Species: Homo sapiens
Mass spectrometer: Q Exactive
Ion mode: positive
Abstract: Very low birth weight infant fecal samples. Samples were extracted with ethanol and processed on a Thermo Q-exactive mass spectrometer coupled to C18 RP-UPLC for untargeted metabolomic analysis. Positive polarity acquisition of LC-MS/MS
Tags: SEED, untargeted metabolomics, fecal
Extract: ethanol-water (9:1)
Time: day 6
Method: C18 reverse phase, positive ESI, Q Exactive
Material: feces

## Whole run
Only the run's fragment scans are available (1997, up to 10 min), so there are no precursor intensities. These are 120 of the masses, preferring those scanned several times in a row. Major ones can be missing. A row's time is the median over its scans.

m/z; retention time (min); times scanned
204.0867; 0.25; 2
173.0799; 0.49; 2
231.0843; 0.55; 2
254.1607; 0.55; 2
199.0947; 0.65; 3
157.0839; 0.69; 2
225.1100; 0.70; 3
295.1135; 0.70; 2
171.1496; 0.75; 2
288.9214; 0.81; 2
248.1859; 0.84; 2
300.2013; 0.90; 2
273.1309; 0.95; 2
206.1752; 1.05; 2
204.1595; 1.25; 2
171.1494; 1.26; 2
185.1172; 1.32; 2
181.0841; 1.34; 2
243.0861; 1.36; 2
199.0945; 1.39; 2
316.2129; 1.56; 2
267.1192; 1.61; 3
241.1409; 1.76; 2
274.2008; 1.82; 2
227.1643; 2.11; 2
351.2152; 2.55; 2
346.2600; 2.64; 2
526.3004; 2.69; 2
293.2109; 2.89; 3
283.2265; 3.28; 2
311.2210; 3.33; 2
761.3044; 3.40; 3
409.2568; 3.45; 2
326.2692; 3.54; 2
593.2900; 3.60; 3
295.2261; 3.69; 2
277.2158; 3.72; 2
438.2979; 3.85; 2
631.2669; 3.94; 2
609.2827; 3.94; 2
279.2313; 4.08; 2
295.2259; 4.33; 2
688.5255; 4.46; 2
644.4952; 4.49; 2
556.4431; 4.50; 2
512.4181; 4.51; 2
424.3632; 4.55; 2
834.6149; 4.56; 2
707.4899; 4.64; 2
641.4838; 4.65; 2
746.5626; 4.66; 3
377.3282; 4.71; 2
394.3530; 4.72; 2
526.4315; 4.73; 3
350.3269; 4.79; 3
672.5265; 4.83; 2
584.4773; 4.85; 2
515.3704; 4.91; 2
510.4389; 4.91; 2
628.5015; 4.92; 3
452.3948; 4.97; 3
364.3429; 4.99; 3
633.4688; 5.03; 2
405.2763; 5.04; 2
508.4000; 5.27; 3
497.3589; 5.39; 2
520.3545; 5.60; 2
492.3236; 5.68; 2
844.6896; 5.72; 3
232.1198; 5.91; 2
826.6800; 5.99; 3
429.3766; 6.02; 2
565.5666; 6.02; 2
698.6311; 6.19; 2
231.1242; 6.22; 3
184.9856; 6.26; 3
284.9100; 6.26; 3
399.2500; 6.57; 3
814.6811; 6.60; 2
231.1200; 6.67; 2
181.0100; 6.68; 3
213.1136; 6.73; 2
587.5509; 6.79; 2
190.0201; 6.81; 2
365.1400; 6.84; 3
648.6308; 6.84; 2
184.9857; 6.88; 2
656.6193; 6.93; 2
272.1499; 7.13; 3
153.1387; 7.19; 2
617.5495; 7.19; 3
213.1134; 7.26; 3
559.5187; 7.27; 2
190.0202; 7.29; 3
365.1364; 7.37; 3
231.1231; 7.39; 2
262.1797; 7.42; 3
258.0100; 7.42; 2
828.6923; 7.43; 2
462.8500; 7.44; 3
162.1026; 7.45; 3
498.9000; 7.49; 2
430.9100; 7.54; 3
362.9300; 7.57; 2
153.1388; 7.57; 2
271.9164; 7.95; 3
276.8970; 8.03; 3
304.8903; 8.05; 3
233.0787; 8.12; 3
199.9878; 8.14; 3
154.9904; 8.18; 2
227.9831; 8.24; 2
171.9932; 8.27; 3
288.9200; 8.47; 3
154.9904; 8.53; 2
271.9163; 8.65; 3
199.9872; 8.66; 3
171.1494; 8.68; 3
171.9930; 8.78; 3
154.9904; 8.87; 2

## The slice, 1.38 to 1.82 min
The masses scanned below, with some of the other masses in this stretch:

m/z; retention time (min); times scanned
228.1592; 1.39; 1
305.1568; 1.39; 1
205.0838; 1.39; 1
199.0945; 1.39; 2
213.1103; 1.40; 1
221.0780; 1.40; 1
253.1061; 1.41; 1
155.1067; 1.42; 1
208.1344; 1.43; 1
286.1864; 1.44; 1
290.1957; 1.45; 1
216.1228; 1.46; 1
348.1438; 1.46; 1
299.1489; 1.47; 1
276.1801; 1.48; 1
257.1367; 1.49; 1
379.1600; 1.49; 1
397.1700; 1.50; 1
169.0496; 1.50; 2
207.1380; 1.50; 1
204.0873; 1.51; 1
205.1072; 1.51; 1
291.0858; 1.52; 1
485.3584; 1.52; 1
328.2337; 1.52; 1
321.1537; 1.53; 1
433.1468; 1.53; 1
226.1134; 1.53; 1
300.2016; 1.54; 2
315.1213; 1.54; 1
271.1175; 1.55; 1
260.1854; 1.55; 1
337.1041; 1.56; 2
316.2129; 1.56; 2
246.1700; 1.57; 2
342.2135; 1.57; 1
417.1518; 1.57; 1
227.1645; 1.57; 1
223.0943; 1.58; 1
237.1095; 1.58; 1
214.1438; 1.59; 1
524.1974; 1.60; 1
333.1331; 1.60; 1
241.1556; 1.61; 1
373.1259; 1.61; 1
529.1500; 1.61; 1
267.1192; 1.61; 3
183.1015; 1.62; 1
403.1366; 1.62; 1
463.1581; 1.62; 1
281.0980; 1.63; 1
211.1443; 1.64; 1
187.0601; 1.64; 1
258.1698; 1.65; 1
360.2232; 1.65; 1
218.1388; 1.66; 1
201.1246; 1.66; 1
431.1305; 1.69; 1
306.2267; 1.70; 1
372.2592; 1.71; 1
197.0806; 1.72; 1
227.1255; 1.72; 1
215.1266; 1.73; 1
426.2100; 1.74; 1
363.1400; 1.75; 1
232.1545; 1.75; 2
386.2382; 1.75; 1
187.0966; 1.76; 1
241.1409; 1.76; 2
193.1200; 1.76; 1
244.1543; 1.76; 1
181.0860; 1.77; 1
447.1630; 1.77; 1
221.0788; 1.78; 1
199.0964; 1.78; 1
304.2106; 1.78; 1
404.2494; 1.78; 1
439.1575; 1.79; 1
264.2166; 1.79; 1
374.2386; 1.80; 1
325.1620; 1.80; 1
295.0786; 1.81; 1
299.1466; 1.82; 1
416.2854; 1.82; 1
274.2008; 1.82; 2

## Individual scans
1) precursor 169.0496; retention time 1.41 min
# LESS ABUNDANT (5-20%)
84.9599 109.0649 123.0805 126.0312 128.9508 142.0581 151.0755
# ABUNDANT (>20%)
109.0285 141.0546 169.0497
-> C8H9O4+; most likely C8H8O4 as [M+H]+. No structure assigned.
Fragment ions:
- 169.0497 C8H9O4+ precursor
- 141.0546 C7H9O3+
- 126.0312 C6H6O3+•
- 109.0285 C6H5O2+

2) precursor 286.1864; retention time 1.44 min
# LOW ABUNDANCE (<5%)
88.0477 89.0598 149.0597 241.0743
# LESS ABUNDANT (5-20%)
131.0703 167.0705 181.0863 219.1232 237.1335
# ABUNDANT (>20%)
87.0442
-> Best ion formula, uncertain: C11H28NO7+. A better scan would help confirm this.
Possible structures for C11H24O7 [M+NH4]+ (probability):
- 10% COC(O)COCCOCCOCCOCCO
- 90% other
Fragment ions:
- 237.1335 C10H21O6+
- 219.1232 C10H19O5+
- 149.0597 C9H9O2+
- 131.0703 C6H11O3+
- 87.0442 C4H7O2+

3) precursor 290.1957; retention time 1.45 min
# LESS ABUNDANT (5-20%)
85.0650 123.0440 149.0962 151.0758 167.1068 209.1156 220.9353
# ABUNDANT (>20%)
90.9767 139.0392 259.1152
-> Best ion formula, uncertain: C14H28NO5+. A better scan would help confirm this. Much of the strong signal is not assigned to this ion.

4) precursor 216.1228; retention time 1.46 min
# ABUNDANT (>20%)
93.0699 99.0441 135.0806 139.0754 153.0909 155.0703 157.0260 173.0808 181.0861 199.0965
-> Ion formula C10H18NO4+; adduct and structure open.
Fragment ions:
- 199.0965 C10H15O4+
- 181.0861 C10H13O3+
- 173.0808 C8H13O4+
- 155.0703 C8H11O3+
- 153.0909 C9H13O2+
- 139.0754 C8H11O2+
- 135.0806 C9H11O+
- 99.0441 C5H7O2+
- 93.0699 C7H9+

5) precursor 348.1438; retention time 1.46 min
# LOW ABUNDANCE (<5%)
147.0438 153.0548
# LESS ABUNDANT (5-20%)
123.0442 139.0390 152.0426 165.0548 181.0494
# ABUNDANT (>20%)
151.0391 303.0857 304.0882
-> Ion formula C18H22NO6+; adduct and structure open. Class: Flavonoids.
Fragment ions:
- 303.0857 C16H15O6+
- 181.0494 C9H9O4+
- 165.0548 C9H9O3+
- 151.0391 C8H7O3+
- 147.0438 C9H7O2+
- 139.0390 C7H7O3+
- 123.0442 C7H7O2+

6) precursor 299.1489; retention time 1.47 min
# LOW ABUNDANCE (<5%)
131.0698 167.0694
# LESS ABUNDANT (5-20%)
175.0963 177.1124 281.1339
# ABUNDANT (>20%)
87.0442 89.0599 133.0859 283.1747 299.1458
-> Best ion formula, uncertain: C13H24NaO6+. A better scan would help confirm this.
Fragment ions:
- 299.1458 C13H24NaO6+ precursor
- 177.1124 C8H17O4+
- 175.0963 C8H15O4+
- 133.0859 C6H13O3+
- 89.0599 C4H9O2+
- 87.0442 C4H7O2+

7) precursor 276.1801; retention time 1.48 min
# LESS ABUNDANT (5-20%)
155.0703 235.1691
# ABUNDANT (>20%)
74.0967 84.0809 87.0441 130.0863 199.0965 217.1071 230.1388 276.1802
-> Ion formula C13H26NO5+; adduct and structure open. A better scan would help confirm this.
Fragment ions:
- 276.1802 C13H26NO5+ precursor
- 230.1388 C11H20NO4+
- 217.1071 C10H17O5+
- 199.0965 C10H15O4+
- 130.0863 C6H12NO2+
- 87.0441 C4H7O2+
- 84.0809 C5H10N+
- 74.0967 C4H12N+

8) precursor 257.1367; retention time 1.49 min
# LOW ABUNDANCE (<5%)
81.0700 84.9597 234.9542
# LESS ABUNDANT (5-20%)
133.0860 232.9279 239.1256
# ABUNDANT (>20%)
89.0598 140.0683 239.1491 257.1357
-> Mass differences fit H2O to 239.1256. Fragments with one fitting formula: 89.0598 C4H9O2+, 81.0700 C6H9+.

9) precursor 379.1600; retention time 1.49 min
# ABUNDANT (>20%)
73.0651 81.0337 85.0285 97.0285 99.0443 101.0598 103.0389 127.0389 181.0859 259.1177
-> Ion formula C16H27O10+; adduct and structure open.
Fragment ions:
- 259.1177 C12H19O6+
- 181.0859 C10H13O3+
- 127.0389 C6H7O3+
- 103.0389 C4H7O3+
- 101.0598 C5H9O2+
- 99.0443 C5H7O2+
- 97.0285 C5H5O2+
- 85.0285 C4H5O2+
- 81.0337 C5H5O+
- 73.0651 C4H9O+

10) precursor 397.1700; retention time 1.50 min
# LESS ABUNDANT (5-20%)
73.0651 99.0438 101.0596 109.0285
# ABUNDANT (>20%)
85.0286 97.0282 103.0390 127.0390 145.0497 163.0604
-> C16H29O11+; most likely C16H28O11 as [M+H]+. No structure assigned.
Fragment ions:
- 163.0604 C6H11O5+
- 145.0497 C6H9O4+
- 127.0390 C6H7O3+
- 109.0285 C6H5O2+
- 103.0390 C4H7O3+
- 101.0596 C5H9O2+
- 99.0438 C5H7O2+
- 97.0282 C5H5O2+
- 85.0286 C4H5O2+
- 73.0651 C4H9O+

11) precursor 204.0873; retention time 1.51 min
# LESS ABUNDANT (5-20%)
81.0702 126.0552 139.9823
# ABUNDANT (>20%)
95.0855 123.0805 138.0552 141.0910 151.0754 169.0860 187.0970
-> Ion formula C8H14NO5+; adduct and structure open. A better scan would help confirm this.

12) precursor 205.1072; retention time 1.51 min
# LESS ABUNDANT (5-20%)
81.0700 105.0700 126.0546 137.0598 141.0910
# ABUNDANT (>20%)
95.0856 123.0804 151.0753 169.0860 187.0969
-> C9H17O5+; most likely C9H16O5 as [M+H]+. No structure assigned.
Fragment ions:
- 187.0969 C9H15O4+
- 169.0860 C9H13O3+
- 151.0753 C9H11O2+
- 141.0910 C8H13O2+
- 137.0598 C8H9O2+
- 123.0804 C8H11O+
- 105.0700 C8H9+
- 95.0856 C7H11+
- 81.0700 C6H9+

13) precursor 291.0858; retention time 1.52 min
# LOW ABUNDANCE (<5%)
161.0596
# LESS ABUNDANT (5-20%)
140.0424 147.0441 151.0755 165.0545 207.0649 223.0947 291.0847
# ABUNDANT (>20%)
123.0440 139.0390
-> [M+H]+ of epicatechin (C15H14O6); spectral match. Oc1cc(O)c2c(c1)OC(c1ccc(O)c(O)c1)C(O)C2 Could also be 3`,4,4`,5,7-Pentahydroxyflavan (Oc1cc(O)c2c(c1)OC(c1ccc(O)c(O)c1)CC2O). Class: Phenylpropanoids and polyketides / Flavonoids.
Fragment ions:
- 291.0847 C15H15O6+ precursor
- 207.0649 C11H11O4+
- 165.0545 C9H9O3+
- 161.0596 C10H9O2+
- 147.0441 C9H7O2+
- 139.0390 C7H7O3+
- 123.0440 C7H7O2+

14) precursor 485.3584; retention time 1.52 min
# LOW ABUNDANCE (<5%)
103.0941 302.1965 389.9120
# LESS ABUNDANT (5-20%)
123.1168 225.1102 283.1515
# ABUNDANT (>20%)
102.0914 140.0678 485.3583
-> Best ion formula, uncertain: C26H49N2O6+. A better scan would help confirm this.
Possible structures for C26H48N2O6 [M+H]+ (probability):
- 14% CCON1C(C)(C)CC(OC(=O)CCC(=O)OC2CC(C)(C)N(OCC)C(C)(C)C2)CC1(C)C
- 10% CC1(C)CC(OC(=O)CCC(=O)OC2CC(C)(C)N(CCO)C(C)(C)C2)CC(C)(C)N1CCO
- 5% CC(O)N1C(C)(C)CC(OC(=O)CCC(=O)OC2CC(C)(C)N(C(C)O)C(C)(C)C2)CC1(C)C
- 71% other
Fragment ions:
- 485.3583 C26H49N2O6+ precursor
- 302.1965 C15H28NO5+
- 123.1168 C9H15+
- 102.0914 C5H12NO+

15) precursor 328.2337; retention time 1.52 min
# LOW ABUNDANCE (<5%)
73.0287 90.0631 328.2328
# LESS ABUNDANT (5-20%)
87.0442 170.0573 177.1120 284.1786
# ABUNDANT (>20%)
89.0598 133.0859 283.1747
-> Tentatively CCOCCOCCOCCOCCOCCOCCO (C14H30O7, [M+NH4]+).
Possible structures for C14H30O7 [M+NH4]+ (probability):
- 61% CCOCCOCCOCCOCCOCCOCCO
- 39% other
Fragment ions:
- 328.2328 C14H34NO7+ precursor
- 283.1747 C12H27O7+
- 177.1120 C8H17O4+
- 133.0859 C6H13O3+
- 89.0598 C4H9O2+
- 87.0442 C4H7O2+

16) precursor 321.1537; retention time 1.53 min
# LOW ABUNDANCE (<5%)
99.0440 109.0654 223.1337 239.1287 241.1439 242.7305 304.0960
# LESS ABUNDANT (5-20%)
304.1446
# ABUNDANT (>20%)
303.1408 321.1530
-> Formula candidates: C13H22N4NaO4+ 0.10.

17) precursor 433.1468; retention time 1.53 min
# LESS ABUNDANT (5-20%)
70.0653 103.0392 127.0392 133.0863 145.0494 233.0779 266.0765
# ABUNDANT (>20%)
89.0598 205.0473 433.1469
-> Formula candidates: C17H25N2O11+ 0.19. Fragments with one fitting formula: 103.0392 C4H7O3+, 89.0598 C4H9O2+, 70.0653 C4H8N+.

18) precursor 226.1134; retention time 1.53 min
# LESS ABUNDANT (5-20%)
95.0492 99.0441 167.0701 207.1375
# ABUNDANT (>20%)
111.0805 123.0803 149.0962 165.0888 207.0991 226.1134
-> Unknown.

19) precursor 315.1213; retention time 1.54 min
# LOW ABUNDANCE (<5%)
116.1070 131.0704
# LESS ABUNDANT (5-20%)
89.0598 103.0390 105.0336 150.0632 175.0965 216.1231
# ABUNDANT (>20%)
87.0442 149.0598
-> Likely Diethylene glycol dibenzoate, O=C(OCCOCCOC(=O)c1ccccc1)c1ccccc1 (C18H18O5, [M+H]+). A better scan would help confirm this.
Possible structures for C18H18O5 [M+H]+ (probability):
- 76% Diethylene glycol dibenzoate, O=C(OCCOCCOC(=O)c1ccccc1)c1ccccc1
- 24% other
Fragment ions:
- 149.0598 C9H9O2+ (*CCOC(=O)c1ccccc1)
- 105.0336 C7H5O+ benzoyl
- 103.0390 C4H7O3+
- 87.0442 C4H7O2+

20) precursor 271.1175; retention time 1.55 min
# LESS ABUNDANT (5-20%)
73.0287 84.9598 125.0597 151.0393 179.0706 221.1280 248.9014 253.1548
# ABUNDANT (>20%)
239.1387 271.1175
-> Best ion formula, uncertain: C13H19O6+. A better scan would help confirm this.

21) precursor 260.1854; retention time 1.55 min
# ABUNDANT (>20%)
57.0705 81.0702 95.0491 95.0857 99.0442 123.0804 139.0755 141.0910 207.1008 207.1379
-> Best ion formula, uncertain: C13H26NO4+.
Fragment ions:
- 207.1379 C13H19O2+
- 141.0910 C8H13O2+
- 139.0755 C8H11O2+
- 123.0804 C8H11O+
- 99.0442 C5H7O2+
- 95.0857 C7H11+
- 95.0491 C6H7O+
- 81.0702 C6H9+
- 57.0705 C4H9+

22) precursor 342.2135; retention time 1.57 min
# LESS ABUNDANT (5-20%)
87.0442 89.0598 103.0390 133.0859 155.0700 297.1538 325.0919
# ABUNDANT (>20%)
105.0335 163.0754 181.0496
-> Best ion formula, uncertain: C14H32NO8+.
Fragment ions:
- 297.1538 C12H25O8+
- 181.0496 C9H9O4+
- 163.0754 C10H11O2+
- 155.0700 C8H11O3+
- 133.0859 C6H13O3+
- 105.0335 C7H5O+
- 103.0390 C4H7O3+
- 89.0598 C4H9O2+
- 87.0442 C4H7O2+

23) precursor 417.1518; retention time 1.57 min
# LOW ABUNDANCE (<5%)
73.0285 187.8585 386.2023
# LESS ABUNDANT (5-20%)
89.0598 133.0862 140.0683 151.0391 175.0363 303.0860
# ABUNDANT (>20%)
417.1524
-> C20H26NaO8+; most likely C20H26O8 as [M+Na]+. No structure assigned. A better scan would help confirm this.
Fragment ions:
- 417.1524 C20H26NaO8+ precursor
- 175.0363 C8H8NaO3+
- 151.0391 C8H7O3+
- 133.0862 C6H13O3+
- 89.0598 C4H9O2+
- 73.0285 C3H5O2+

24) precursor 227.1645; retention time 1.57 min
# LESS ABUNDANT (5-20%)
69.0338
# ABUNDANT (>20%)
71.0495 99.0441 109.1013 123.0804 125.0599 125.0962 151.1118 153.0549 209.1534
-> C13H23O3+; most likely C13H22O3 as [M+H]+. No structure assigned.
Fragment ions:
- 209.1534 C13H21O2+
- 151.1118 C10H15O+
- 125.0962 C8H13O+
- 125.0599 C7H9O2+
- 123.0804 C8H11O+
- 109.1013 C8H13+
- 99.0441 C5H7O2+
- 71.0495 C4H7O+
- 69.0338 C4H5O+

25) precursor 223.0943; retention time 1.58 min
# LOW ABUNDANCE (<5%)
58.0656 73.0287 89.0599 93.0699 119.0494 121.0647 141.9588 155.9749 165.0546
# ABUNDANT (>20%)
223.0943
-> Best ion formula, uncertain: C10H16NaO4+.

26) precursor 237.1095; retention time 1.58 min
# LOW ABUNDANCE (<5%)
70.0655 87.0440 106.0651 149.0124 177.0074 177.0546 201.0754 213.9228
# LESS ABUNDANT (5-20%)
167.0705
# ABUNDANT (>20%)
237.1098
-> Fragments with one fitting formula: 106.0651 C7H8N+, 87.0440 C4H7O2+, 70.0655 C4H8N+.

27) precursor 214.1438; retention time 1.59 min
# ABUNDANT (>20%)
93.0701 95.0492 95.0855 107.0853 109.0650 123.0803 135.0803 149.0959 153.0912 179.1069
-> Ion formula C11H20NO3+; adduct and structure open.
Fragment ions:
- 179.1069 C11H15O2+
- 153.0912 C9H13O2+
- 149.0959 C10H13O+
- 135.0803 C9H11O+
- 123.0803 C8H11O+
- 109.0650 C7H9O+
- 107.0853 C8H11+
- 95.0855 C7H11+
- 95.0492 C6H7O+
- 93.0701 C7H9+

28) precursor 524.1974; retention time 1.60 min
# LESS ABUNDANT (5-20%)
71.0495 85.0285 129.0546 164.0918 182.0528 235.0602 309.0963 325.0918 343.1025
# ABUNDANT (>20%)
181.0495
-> C21H34NO14+; most likely C21H30O14 as [M+NH4]+. No structure assigned.
Fragment ions:
- 343.1025 C15H19O9+
- 235.0602 C12H11O5+
- 181.0495 C9H9O4+
- 164.0918 C6H14NO4+
- 129.0546 C6H9O3+
- 85.0285 C4H5O2+
- 71.0495 C4H7O+

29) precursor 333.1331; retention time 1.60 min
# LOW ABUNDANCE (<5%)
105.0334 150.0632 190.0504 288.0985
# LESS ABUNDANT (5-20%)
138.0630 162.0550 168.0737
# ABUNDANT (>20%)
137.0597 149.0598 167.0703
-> Ion formula C18H21O6+; adduct and structure open.
Fragment ions:
- 167.0703 C9H11O3+
- 149.0598 C9H9O2+
- 137.0597 C8H9O2+

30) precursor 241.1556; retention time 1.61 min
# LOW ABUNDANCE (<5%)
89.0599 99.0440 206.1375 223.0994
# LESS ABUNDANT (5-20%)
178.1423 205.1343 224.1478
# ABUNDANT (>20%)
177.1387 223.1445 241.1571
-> Ion formula C12H21N2O3+; adduct and structure open.
Fragment ions:
- 241.1571 C12H21N2O3+ precursor
- 223.1445 C12H19N2O2+
- 205.1343 C12H17N2O+
- 177.1387 C11H17N2+

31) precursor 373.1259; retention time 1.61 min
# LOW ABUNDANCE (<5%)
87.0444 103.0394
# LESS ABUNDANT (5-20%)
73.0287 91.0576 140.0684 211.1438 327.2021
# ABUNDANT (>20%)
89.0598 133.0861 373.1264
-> Best ion formula, uncertain: C18H22NaO7+. This ion alone may not settle the call.
Fragment ions:
- 373.1264 C18H22NaO7+ precursor
- 133.0861 C6H13O3+
- 103.0394 C4H7O3+
- 89.0598 C4H9O2+
- 87.0444 C4H7O2+
- 73.0287 C3H5O2+

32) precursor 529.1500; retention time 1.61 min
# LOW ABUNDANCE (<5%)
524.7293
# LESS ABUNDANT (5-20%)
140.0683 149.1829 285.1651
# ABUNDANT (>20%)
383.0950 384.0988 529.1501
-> Comes out with scan 28, and the two masses fit one molecule, C21H30O14, as [M+NH4]+ there and [M+Na]+ here. The ion is then C21H30NaO14+.
Fragment ions:
- 529.1501 C21H30NaO14+ precursor
- 383.0950 C15H20NaO10+

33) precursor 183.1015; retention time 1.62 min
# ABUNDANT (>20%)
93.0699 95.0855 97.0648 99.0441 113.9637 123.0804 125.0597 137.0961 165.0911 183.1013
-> C10H15O3+; most likely C10H14O3 as [M+H]+. No structure assigned.
Fragment ions:
- 183.1013 C10H15O3+ precursor
- 165.0911 C10H13O2+
- 137.0961 C9H13O+
- 125.0597 C7H9O2+
- 123.0804 C8H11O+
- 99.0441 C5H7O2+
- 97.0648 C6H9O+
- 95.0855 C7H11+
- 93.0699 C7H9+

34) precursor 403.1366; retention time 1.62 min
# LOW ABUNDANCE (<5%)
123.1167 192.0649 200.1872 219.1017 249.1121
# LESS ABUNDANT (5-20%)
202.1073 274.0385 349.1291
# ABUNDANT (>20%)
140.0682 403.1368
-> Best ion formula, uncertain: C19H24NaO8+. This ion alone may not settle the call.

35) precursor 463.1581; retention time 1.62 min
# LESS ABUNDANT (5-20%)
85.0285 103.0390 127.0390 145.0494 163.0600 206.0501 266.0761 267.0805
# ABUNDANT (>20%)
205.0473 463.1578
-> Tentatively COc1cc(C(O)C(CO)Oc2c(OC)cc(C(O)C(O)CO)cc2OC)ccc1O (C21H28O10, [M+Na]+). A better scan would help confirm this.
Possible structures for C21H28O10 [M+Na]+ (probability):
- 55% COc1cc(C(O)C(CO)Oc2c(OC)cc(C(O)C(O)CO)cc2OC)ccc1O
- 45% other
Fragment ions:
- 463.1578 C21H28NaO10+ precursor
- 266.0761 C11H15NaO6+•
- 205.0473 C9H10NaO4+
- 163.0600 C6H11O5+
- 145.0494 C6H9O4+
- 127.0390 C6H7O3+
- 103.0390 C4H7O3+
- 85.0285 C4H5O2+

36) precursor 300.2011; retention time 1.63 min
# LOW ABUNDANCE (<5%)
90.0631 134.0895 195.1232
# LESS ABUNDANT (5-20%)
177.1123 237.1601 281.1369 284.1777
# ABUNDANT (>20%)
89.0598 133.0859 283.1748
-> Hexaethylene glycol, OCCOCCOCCOCCOCCOCCO; C12H26O7, [M+NH4]+. No standard was run. Class: Organooxygen compounds.
Possible structures for C12H26O7 [M+NH4]+ (probability):
- 93% Hexaethylene glycol, OCCOCCOCCOCCOCCOCCO
- 7% other
Fragment ions:
- 283.1748 C12H27O7+
- 195.1232 C8H19O5+ (*OCCOCCOCCOCCO)
- 133.0859 C6H13O3+ (*CCOCCOCCO)
- 89.0598 C4H9O2+ (*CCOCCO)

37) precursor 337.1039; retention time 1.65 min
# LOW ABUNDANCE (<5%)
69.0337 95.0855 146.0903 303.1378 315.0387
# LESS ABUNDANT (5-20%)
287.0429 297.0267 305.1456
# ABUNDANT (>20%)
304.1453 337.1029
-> Best ion formula, uncertain: C15H22KO6+. This ion alone may not settle the call.

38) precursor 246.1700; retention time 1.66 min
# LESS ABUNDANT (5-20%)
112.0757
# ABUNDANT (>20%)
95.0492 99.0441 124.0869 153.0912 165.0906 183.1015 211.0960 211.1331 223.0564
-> C12H24NO4+; most likely C12H20O4 as [M+NH4]+. No structure assigned.
Fragment ions:
- 211.1331 C12H19O3+
- 183.1015 C10H15O3+
- 165.0906 C10H13O2+
- 153.0912 C9H13O2+
- 99.0441 C5H7O2+
- 95.0492 C6H7O+

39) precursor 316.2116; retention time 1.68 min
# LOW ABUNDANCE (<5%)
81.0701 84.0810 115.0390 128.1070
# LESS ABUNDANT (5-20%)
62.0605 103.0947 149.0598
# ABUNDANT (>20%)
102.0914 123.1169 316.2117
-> C16H30NO5+; most likely C16H29NO5 as [M+H]+. No structure assigned. Class: Fatty Acyls.
Possible structures for C16H29NO5 [M+H]+ (probability):
- 11% COC(=O)CCC(=O)OCCN1C(C)(C)CC(O)CC1(C)C
- 3% CC1(C)CC(OC(=O)CCCC(=O)O)CC(C)(C)N1CCO (in silico)
- 3% COC(=O)CCC(=O)OC1CC(C)(C)N(CCO)C(C)(C)C1 (in silico)
- 83% other
Fragment ions:
- 316.2117 C16H30NO5+ precursor
- 149.0598 C9H9O2+
- 123.1169 C9H15+
- 102.0914 C5H12NO+
- 81.0701 C6H9+
- 62.0605 C2H8NO+

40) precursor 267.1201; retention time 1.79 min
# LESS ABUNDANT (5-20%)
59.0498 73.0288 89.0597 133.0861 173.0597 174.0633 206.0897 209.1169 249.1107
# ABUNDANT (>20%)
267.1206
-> Best ion formula, uncertain: C12H20NaO5+. A better scan would help confirm this.
Fragment ions:
- 267.1206 C12H20NaO5+ precursor
- 249.1107 C12H18NaO4+
- 209.1169 C12H17O3+
- 133.0861 C6H13O3+
- 89.0597 C4H9O2+
- 73.0288 C3H5O2+
- 59.0498 C3H7O+

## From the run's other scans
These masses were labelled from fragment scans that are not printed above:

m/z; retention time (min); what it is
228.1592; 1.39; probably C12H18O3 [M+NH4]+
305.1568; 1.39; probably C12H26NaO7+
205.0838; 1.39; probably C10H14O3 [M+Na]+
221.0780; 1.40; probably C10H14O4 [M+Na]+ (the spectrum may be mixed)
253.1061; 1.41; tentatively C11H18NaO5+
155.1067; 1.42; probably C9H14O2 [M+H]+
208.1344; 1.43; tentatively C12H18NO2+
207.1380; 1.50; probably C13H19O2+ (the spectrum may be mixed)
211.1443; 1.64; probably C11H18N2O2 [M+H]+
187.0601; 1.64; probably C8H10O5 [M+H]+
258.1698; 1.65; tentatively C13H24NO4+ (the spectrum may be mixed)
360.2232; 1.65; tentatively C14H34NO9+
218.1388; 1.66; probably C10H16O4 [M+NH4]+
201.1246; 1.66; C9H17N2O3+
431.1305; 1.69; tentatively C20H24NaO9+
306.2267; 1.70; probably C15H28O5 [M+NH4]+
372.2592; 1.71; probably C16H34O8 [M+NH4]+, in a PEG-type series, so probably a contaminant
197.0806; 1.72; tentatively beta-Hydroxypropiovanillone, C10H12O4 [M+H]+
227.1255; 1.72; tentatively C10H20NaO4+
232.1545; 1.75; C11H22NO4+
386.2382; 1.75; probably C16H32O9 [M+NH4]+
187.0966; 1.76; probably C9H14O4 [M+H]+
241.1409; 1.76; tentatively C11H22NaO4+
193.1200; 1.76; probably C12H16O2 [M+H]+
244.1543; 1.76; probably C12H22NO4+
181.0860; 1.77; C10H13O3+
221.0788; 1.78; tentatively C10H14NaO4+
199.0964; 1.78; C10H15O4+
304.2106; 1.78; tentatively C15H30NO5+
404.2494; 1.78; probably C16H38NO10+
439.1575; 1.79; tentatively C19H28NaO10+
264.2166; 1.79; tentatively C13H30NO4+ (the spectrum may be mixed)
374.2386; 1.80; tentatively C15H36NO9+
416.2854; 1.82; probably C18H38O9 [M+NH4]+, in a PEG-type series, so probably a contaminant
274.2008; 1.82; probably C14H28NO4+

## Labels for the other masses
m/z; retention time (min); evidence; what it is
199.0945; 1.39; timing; probably [M+H]+ of the molecule that gives 221.0780 (C10H14O4)
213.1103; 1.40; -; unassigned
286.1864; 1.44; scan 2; tentatively C11H28NO7+
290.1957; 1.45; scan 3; tentatively C14H28NO5+ (the spectrum may be mixed)
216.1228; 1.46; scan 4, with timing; probably [M+NH4]+ of the molecule that gives 221.0780 (C10H14O4)
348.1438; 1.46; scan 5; C18H22NO6+
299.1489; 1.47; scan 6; tentatively C13H24NaO6+
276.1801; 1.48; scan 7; probably C13H26NO5+
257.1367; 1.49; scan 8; unassigned
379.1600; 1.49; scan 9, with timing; probably [M+H-H2O]+ of the molecule that gives 397.1700 (C16H28O11)
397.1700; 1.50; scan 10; probably C16H28O11 [M+H]+
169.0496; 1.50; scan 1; probably C8H8O4 [M+H]+
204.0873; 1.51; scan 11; probably C8H14NO5+
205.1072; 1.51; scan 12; probably C9H16O5 [M+H]+
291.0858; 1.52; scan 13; putatively epicatechin or an isomer, C15H14O6 [M+H]+
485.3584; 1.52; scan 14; tentatively C26H49N2O6+
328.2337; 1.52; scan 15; tentatively CCOCCOCCOCCOCCOCCOCCO, C14H30O7 [M+NH4]+, usually a lab contaminant
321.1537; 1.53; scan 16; unassigned
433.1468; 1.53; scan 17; unassigned
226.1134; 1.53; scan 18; unassigned
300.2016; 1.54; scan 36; Hexaethylene glycol, C12H26O7 [M+NH4]+, usually a lab contaminant
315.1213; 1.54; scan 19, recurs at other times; likely Diethylene glycol dibenzoate, C18H18O5 [M+H]+, usually a lab contaminant (perhaps background, or a peak's tail)
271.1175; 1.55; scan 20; tentatively C13H19O6+
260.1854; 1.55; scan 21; tentatively C13H26NO4+
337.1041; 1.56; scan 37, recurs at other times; tentatively C15H22KO6+ (perhaps background, or a peak's tail)
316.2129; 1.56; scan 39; probably C16H29NO5 [M+H]+
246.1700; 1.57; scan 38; probably C12H20O4 [M+NH4]+
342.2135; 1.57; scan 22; tentatively C14H32NO8+
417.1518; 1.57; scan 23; probably C20H26O8 [M+Na]+
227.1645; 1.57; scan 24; probably C13H22O3 [M+H]+
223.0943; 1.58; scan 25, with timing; probably [M+Na]+ of the molecule that gives 218.1388 (C10H16O4)
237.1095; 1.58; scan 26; unassigned
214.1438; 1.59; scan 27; C11H20NO3+
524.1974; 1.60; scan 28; probably C21H30O14 [M+NH4]+
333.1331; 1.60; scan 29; C18H21O6+
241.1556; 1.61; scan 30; C12H21N2O3+
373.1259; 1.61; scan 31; tentatively C18H22NaO7+
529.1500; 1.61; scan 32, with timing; probably [M+Na]+ of the molecule that gives 524.1974 (C21H30O14)
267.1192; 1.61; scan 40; tentatively C12H20NaO5+
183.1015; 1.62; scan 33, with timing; probably [M+H-H2O]+ of the molecule that gives 218.1388 (C10H16O4)
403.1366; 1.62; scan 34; tentatively C19H24NaO8+
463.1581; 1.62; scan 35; tentatively COc1cc(C(O)C(CO)Oc2c(OC)cc(C(O)C(O)CO)cc2OC)ccc1O, C21H28O10 [M+Na]+
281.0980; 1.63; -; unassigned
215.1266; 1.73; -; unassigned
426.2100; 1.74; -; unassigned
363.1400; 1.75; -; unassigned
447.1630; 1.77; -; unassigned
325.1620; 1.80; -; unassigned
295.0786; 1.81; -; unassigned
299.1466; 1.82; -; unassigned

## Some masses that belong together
- At 1.40 min, 3 masses probably come from one molecule, C10H14O4: 221.0780 [M+Na]+, 199.0945 [M+H]+ and 216.1228 [M+NH4]+.
- At 1.50 min, 2 masses probably come from one molecule, C16H28O11: 397.1700 [M+H]+ and 379.1600 [M+H-H2O]+.
- At 1.60 min, 2 masses probably come from one molecule, C21H30O14: 524.1974 [M+NH4]+ and 529.1500 [M+Na]+.
- At 1.66 min, 3 masses probably come from one molecule, C10H16O4: 218.1388 [M+NH4]+, 223.0943 [M+Na]+ and 183.1015 [M+H-H2O]+.